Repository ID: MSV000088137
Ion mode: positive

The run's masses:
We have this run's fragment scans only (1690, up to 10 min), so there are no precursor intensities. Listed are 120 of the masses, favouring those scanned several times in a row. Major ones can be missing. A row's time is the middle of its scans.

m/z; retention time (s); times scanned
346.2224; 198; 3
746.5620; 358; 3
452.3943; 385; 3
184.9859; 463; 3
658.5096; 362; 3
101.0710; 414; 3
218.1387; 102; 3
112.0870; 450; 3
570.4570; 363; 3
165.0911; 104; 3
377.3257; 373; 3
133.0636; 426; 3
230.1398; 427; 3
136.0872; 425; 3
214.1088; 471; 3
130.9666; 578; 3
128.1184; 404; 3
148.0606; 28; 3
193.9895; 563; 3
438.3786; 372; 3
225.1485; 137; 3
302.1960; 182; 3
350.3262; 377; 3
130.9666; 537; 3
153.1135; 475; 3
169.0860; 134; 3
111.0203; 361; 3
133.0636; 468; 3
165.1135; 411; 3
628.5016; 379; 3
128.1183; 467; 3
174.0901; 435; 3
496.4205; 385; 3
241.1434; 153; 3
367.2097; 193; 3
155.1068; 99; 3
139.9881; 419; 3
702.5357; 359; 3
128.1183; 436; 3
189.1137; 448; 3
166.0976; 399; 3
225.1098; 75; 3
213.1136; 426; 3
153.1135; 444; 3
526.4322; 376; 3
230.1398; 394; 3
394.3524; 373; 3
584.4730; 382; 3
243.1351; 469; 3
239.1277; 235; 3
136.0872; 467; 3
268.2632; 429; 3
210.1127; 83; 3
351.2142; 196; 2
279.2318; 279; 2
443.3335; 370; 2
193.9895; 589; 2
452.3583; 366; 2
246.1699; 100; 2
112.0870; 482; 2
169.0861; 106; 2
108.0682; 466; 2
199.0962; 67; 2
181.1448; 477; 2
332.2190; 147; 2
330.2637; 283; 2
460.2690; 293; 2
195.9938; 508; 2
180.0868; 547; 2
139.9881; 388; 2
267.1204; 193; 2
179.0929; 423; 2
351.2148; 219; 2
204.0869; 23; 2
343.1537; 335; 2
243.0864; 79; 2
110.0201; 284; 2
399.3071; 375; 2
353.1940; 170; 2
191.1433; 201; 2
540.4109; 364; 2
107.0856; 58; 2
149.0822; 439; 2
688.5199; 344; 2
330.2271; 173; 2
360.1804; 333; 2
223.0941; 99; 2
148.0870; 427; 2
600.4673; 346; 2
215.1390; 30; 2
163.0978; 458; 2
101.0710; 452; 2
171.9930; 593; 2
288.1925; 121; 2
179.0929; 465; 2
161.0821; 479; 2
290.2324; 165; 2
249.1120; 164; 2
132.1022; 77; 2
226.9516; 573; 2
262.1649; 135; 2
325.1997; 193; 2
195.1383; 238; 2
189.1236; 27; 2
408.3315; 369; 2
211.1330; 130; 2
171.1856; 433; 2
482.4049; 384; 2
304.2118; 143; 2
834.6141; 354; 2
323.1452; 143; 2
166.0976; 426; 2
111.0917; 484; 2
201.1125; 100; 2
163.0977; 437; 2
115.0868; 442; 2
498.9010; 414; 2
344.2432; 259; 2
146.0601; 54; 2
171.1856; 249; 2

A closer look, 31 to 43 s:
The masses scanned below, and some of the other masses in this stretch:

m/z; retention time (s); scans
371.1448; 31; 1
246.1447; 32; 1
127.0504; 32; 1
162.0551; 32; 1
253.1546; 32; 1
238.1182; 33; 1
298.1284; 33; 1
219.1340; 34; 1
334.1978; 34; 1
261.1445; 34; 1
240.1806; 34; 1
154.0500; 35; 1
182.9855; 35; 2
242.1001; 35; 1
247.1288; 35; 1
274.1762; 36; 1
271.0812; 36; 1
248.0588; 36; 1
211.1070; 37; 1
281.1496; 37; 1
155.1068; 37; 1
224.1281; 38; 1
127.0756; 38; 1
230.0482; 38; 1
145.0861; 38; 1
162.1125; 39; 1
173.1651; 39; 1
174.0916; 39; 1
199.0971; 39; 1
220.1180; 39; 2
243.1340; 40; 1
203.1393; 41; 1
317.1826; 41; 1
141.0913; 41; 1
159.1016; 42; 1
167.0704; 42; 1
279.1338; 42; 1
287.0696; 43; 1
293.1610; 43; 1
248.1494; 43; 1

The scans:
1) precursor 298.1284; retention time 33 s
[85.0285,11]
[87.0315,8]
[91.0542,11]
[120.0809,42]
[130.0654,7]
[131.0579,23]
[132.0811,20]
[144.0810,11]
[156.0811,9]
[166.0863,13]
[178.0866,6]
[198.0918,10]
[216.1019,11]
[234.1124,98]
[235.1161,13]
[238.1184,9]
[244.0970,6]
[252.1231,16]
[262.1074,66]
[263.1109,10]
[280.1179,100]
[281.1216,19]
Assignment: Assigned product ions: 280.1179 C14H18NO5+, 262.1074 C14H16NO4+, 234.1124 C13H16NO3+. Level 3: related to the [M+H]+ ion of a known compound, O=CC(NC(Cc1ccccc1)C(=O)O)C(O)C(O)C(O)CO, with -CH2O (-30.0106 Da). 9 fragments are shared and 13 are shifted. Ion C14H20NO6+, neutral C14H19NO6. The formula is firmer than the structure.

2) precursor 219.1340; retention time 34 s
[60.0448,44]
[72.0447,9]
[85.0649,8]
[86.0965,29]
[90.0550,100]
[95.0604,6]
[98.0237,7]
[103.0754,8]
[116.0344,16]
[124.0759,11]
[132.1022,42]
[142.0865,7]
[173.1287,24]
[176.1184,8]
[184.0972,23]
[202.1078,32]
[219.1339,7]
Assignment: Peaks explained: 90.0550 C3H8NO2+, 60.0448 C2H6NO+. Ion C9H19N2O4+, likely [M+H]+ of C9H18N2O4; structure open. Confidence 0.96. Class: Carboxylic acids and derivatives.
Chance of each structure for C9H18N2O4 [M+H]+: Pantothenamide, CC(C)(CO)C(O)C(=O)NCCC(N)=O (0.47); CC(C)(CN)C(O)C(=O)NCCC(=O)O (0.04); something else (0.49)

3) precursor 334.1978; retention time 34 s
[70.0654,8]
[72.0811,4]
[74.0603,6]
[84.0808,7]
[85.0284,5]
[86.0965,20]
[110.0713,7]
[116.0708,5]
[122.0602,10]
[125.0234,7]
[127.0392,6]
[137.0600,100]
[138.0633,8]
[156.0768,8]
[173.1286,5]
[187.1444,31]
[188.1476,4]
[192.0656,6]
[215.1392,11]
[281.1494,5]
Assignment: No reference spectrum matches. Formula: undetermined. Small ions: 156.0768 C6H10N3O2+, 137.0600 C8H9O2+, 122.0602 C7H8NO+, 86.0965 C5H12N+, 70.0654 C4H8N+. Often a marker: 86.0965 (leucine or isoleucine immonium); isomers are possible.

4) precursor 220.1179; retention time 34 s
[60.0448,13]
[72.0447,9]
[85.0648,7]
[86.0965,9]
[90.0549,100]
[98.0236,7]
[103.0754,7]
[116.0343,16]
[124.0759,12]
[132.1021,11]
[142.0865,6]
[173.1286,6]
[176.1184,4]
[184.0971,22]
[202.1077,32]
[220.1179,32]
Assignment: Neutral losses: H2O (water) to 202.1077, H4O2 (two waters) to 184.0971. [M+H]+ of pantothenic acid (C9H17NO5); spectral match. CC(C)(CO)C(O)C(=O)NCCC(=O)O Regioisomers cannot be ruled out by MS2.

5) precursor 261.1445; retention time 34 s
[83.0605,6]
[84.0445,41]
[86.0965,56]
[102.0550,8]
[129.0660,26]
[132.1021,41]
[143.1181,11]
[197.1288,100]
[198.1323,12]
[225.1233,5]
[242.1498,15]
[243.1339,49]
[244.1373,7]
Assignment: Peaks explained: 243.1339 C11H19N2O4+, 197.1288 C10H17N2O2+, 86.0965 C5H12N+. Ion C11H21N2O5+, likely [M+H]+ of C11H20N2O5; structure open. Confidence 0.99. Class: Carboxylic acids and derivatives.
Chance of each structure for C11H20N2O5 [M+H]+: glutamylisoleucine, CCC(C)C(NC(=O)C(N)CCC(=O)O)C(=O)O (0.43); Glu-Leu, CC(C)CC(NC(=O)C(N)CCC(=O)O)C(=O)O (0.03); gamma-Glu-Ile, CCC(C)C(NC(=O)CCC(N)C(=O)O)C(=O)O (0.03); something else (0.51)

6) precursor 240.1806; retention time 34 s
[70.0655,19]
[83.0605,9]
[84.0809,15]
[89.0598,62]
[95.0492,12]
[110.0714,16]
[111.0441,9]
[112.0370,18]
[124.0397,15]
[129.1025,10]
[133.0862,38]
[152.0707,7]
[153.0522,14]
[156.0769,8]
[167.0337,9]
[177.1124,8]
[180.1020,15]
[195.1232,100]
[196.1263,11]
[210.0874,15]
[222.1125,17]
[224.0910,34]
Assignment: Tentatively 3,6,9,12-Tetraoxatetradecan-1-ol, CCOCCOCCOCCOCCO (C10H22O5, [M+NH4]+). This scan alone may not settle the call. Confidence 0.55.
Chance of each structure for C10H22O5 [M+NH4]+: 3,6,9,12-Tetraoxatetradecan-1-ol, CCOCCOCCOCCOCCO (0.55); something else (0.45)

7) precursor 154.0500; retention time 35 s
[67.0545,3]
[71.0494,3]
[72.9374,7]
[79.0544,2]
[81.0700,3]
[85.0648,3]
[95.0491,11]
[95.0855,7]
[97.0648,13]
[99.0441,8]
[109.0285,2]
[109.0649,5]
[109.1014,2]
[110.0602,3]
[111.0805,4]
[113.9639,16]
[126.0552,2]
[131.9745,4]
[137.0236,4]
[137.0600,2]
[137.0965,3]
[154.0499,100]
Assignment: Peaks explained: 99.0441 C5H7O2+, 95.0491 C6H7O+. Best ion formula, uncertain: C7H8NO3+.

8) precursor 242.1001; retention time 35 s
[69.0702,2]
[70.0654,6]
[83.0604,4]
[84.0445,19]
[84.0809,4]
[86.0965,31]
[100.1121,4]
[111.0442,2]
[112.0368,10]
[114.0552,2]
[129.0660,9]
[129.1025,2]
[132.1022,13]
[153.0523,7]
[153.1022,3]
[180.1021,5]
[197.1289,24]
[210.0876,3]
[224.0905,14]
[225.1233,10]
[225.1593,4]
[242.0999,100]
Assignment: Elutes with scan 4, and the two masses fit one molecule, C9H17NO5, as [M+H]+ there and [M+Na]+ here. Fragments: 86.0965 C5H12N+, 84.0445 C4H6NO+. Tentatively pantothenic acid, CC(C)(CO)C(O)C(=O)NCCC(=O)O (C9H17NO5, [M+Na]+). Confidence 0.58.
Chance of each structure for C9H17NO5 [M+Na]+: pantothenic acid, CC(C)(CO)C(O)C(=O)NCCC(=O)O (0.58); something else (0.42)

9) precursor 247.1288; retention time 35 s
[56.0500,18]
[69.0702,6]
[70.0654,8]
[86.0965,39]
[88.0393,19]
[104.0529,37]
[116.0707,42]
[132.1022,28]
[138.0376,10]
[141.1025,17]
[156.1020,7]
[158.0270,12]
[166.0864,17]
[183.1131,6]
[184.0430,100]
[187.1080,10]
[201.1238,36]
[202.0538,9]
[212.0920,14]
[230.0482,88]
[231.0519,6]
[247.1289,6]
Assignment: Fragment formulas: 201.1238 C9H17N2O3+, 132.1022 C6H14NO2+, 116.0707 C5H10NO2+, 86.0965 C5H12N+. Ion C10H19N2O5+, likely [M+H]+ of C10H18N2O5; structure open. Much of the strong signal is not assigned to this ion.

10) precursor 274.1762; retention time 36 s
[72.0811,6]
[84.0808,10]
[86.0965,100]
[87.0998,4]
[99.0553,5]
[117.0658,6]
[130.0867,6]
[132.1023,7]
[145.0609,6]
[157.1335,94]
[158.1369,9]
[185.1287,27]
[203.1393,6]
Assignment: Assigned product ions: 185.1287 C9H17N2O2+, 157.1335 C8H17N2O+, 132.1023 C6H14NO2+, 117.0658 C4H9N2O2+, 86.0965 C5H12N+, 84.0808 C5H10N+. Ion C12H24N3O4+, likely [M+H]+ of C12H23N3O4; structure open. Confidence 0.97.
Chance of each structure for C12H23N3O4 [M+H]+: Ile-Ala-Ala, CCC(C)C(N)C(=O)NC(C)C(=O)NC(C)C(=O)O (0.15); Leu-Ala-Ala, CC(C)CC(N)C(=O)NC(C)C(=O)NC(C)C(=O)O (0.11); something else (0.74)

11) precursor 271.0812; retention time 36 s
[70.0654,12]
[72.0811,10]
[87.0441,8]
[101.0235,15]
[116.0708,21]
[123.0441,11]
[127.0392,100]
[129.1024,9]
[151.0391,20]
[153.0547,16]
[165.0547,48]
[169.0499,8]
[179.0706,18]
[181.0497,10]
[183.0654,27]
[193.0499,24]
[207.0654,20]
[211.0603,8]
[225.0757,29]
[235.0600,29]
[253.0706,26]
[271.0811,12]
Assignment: Assigned product ions: 235.0600 C12H11O5+, 165.0547 C9H9O3+, 127.0392 C6H7O3+. Formula C12H14O7 ([M+H]+), rings plus double bonds: 6. No structure assigned.

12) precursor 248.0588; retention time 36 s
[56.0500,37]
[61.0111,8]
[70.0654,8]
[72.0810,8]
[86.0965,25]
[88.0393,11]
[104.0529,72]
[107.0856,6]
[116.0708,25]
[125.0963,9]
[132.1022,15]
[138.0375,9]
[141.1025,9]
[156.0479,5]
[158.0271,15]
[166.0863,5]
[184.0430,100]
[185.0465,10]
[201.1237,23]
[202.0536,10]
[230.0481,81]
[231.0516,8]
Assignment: Peaks explained: 230.0481 C9H12NO4S+, 184.0430 C8H10NO2S+, 104.0529 C4H10NS+, 56.0500 C3H6N+. Ion C9H14NO5S+, likely [M+H]+ of C9H13NO5S; structure open. Confidence 0.91. Class: Carboxylic acids and derivatives.
Chance of each structure for C9H13NO5S [M+H]+: CSCCC(NC(=O)C=CC(=O)O)C(=O)O (0.33); C=C(C(=O)O)C(=O)NC(CCSC)C(=O)O (in silico) (0.04); something else (0.63)

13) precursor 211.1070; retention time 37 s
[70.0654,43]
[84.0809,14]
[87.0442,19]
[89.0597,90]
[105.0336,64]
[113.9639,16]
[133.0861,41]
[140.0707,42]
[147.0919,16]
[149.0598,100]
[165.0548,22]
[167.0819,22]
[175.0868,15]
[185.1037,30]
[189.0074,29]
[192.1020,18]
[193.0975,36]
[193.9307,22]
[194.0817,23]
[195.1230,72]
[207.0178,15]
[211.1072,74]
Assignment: Ion C10H15N2O3+, likely [M+H]+ of C10H14N2O3; structure open. Confidence 0.79.

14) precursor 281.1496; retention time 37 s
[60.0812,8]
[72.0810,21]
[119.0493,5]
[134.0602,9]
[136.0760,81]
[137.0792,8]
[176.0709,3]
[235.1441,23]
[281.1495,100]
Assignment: Ion formula C14H21N2O4+; adduct and structure open. Confidence 1.00.

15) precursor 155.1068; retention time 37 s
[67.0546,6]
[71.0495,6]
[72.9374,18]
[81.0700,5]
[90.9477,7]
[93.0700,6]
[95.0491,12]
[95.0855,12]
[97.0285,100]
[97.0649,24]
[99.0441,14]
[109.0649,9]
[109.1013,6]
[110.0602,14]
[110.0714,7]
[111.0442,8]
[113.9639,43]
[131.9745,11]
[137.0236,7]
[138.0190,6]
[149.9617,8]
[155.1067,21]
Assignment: Fragments: 99.0441 C5H7O2+, 97.0649 C6H9O+, 97.0285 C5H5O2+, 95.0491 C6H7O+. Ion C9H15O2+, likely [M+H]+ of C9H14O2; structure open. Confidence 0.91.
Chance of each structure for C9H14O2 [M+H]+: 4-methyloct-3-ene-2,7-dione, CC(=O)C=C(C)CCC(C)=O (0.06); 3-methyloct-3-ene-2,7-dione, CC(=O)CCC=C(C)C(C)=O (0.06); something else (0.88)

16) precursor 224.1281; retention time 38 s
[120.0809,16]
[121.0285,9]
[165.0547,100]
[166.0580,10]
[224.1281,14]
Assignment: Fragments: 165.0547 C9H9O3+, 121.0285 C7H5O2+, 120.0809 C8H10N+. Ion C12H18NO3+, likely [M]+ of C12H18NO3; structure open. Confidence 0.76.
Chance of each structure for C12H18NO3 [M]+: 4-Hydroxybenzoylcholine, C[N+](C)(C)CCOC(=O)c1ccc(O)cc1 (0.31); something else (0.69)

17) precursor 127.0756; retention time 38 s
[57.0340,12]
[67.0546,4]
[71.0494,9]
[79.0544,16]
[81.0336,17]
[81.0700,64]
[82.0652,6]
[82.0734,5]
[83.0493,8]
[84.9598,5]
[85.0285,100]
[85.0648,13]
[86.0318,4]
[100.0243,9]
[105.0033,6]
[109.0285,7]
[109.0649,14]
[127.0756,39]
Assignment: Assigned ions: 85.0285 C4H5O2+, 81.0700 C6H9+, 81.0336 C5H5O+, 79.0544 C6H7+. Ion formula C7H11O2+; adduct and structure open. Confidence 1.00.

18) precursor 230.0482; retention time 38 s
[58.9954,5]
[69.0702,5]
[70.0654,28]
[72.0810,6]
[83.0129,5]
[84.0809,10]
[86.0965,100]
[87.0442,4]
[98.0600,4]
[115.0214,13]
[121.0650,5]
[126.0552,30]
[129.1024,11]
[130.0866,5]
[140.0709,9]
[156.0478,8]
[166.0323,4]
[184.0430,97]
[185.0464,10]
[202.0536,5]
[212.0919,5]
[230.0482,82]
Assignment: Comes out with scan 12, and the two masses fit one molecule, C9H13NO5S, as [M+H]+ there and [M+H-H2O]+ here. The ion is then C9H12NO4S+.

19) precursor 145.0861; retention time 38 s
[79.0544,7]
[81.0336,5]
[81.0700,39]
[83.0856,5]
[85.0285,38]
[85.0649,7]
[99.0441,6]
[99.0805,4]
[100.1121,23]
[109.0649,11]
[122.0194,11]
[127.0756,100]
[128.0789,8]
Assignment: Fragments: 127.0756 C7H11O2+, 109.0649 C7H9O+, 85.0285 C4H5O2+, 81.0700 C6H9+. Ion C7H13O3+, likely [M+H]+ of C7H12O3; structure open. Confidence 0.96.
Chance of each structure for C7H12O3 [M+H]+: 3-(oxolan-2-yl)propanoic acid, O=C(O)CCC1CCCO1 (0.06); 5-(2-hydroxypropyl)oxolan-2-one, CC(O)CC1CCC(=O)O1 (0.04); something else (0.90)

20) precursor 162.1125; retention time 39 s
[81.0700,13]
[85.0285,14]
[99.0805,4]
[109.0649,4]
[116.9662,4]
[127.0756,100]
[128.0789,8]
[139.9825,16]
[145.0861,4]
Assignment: Comes out with scan 19, and the two masses fit one molecule, C7H12O3, as [M+H]+ there and [M+NH4]+ here. The ion is then C7H16NO3+.

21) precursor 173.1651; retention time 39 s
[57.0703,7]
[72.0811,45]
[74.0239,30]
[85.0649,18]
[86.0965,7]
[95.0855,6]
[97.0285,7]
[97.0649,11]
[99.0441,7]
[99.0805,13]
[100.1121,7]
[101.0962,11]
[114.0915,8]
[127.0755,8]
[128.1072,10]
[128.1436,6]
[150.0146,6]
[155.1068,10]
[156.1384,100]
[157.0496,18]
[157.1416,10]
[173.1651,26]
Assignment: Assigned ions: 156.1384 C9H18NO+, 128.1072 C7H14NO+, 101.0962 C6H13O+, 99.0805 C6H11O+, 85.0649 C5H9O+, 72.0811 C4H10N+. Ion C9H21N2O+, likely [M+H]+ of C9H20N2O; structure open. Confidence 0.96.

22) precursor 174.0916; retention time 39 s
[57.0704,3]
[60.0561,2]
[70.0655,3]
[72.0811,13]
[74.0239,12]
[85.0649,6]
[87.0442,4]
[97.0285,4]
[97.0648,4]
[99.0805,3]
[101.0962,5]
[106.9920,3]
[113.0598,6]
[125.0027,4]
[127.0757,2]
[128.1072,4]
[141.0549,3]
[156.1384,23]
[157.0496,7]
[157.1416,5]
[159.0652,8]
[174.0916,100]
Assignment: Best ion formula, uncertain: C11H12NO+. This scan alone may not settle the call.

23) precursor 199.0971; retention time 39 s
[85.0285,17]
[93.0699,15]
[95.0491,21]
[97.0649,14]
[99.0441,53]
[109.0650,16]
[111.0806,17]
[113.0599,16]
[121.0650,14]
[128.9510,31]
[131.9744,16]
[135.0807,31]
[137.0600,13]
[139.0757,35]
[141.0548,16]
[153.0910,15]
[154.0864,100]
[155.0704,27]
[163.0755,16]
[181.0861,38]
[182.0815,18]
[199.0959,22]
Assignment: Assigned ions: 181.0861 C10H13O3+, 99.0441 C5H7O2+. Ion formula C10H15O4+; adduct and structure open. Confidence 0.93.

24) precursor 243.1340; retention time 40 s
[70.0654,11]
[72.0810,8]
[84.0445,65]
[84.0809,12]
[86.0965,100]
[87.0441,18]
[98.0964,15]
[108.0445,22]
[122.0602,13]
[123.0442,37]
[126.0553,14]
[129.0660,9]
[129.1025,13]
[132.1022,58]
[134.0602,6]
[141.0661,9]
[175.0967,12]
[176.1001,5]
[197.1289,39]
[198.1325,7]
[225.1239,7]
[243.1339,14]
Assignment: Fragment formulas: 197.1289 C10H17N2O2+, 132.1022 C6H14NO2+, 123.0442 C7H7O2+, 108.0445 C6H6NO+, 86.0965 C5H12N+, 84.0445 C4H6NO+. Ion formula C11H19N2O4+; adduct and structure open. Confidence 1.00.

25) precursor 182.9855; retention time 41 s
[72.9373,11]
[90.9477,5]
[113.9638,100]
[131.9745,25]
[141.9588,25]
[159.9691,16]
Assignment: Reads as inorganic or metal-containing ion. Confidence 0.80.

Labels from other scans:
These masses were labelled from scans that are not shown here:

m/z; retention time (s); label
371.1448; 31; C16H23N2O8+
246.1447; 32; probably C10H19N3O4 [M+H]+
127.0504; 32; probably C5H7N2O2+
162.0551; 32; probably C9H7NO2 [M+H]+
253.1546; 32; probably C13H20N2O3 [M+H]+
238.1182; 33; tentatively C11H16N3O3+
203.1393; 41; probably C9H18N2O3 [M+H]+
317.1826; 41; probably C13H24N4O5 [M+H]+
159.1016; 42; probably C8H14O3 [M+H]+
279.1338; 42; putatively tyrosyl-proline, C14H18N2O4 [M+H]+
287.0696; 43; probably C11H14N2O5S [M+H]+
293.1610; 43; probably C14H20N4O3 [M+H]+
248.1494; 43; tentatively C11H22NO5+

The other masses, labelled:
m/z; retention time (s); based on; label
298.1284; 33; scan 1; probably C14H19NO6 [M+H]+
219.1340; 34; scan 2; probably C9H18N2O4 [M+H]+
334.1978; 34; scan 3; no label
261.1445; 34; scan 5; probably C11H20N2O5 [M+H]+
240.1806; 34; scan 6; tentatively 3,6,9,12-Tetraoxatetradecan-1-ol, C10H22O5 [M+NH4]+, usually a lab contaminant
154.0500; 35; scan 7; tentatively C7H8NO3+
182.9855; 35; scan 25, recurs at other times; probably an inorganic or metal-containing ion (perhaps background, or a peak's tail)
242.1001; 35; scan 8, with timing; probably [M+Na]+ of the molecule that gives 220.1180 (putatively pantothenic acid)
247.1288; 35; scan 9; probably C10H18N2O5 [M+H]+ (the spectrum may be mixed)
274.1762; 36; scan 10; probably C12H23N3O4 [M+H]+
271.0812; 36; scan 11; probably C12H14O7 [M+H]+
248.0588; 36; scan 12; probably C9H13NO5S [M+H]+
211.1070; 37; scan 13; probably C10H14N2O3 [M+H]+
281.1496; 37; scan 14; C14H21N2O4+
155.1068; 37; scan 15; probably C9H14O2 [M+H]+
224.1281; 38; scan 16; probably C12H18NO3 [M]+
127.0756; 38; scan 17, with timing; probably [M+H-H2O]+ of the molecule that gives 145.0861 (C7H12O3)
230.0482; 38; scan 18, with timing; probably [M+H-H2O]+ of the molecule that gives 248.0588 (C9H13NO5S)
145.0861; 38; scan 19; probably C7H12O3 [M+H]+
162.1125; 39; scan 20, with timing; probably [M+NH4]+ of the molecule that gives 145.0861 (C7H12O3)
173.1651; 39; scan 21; probably C9H20N2O [M+H]+
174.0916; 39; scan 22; tentatively C11H12NO+
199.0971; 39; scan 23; C10H15O4+
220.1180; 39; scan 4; putatively pantothenic acid, C9H17NO5 [M+H]+
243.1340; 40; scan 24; C11H19N2O4+
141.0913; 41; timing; probably [M+H-H2O]+ of the molecule that gives 159.1016 (C8H14O3)
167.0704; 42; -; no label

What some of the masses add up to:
- At 36 s, 2 masses probably come from one molecule, C9H13NO5S: 248.0588 [M+H]+ and 230.0482 [M+H-H2O]+.
- At 38 s, 3 masses probably come from one molecule, C7H12O3: 145.0861 [M+H]+, 162.1125 [M+NH4]+ and 127.0756 [M+H-H2O]+.
- At 39 s, 2 masses probably come from one molecule, putatively pantothenic acid (C9H17NO5): 220.1180 [M+H]+ and 242.1001 [M+Na]+.
- At 42 s, 2 masses probably come from one molecule, C8H14O3: 159.1016 [M+H]+ and 141.0913 [M+H-H2O]+.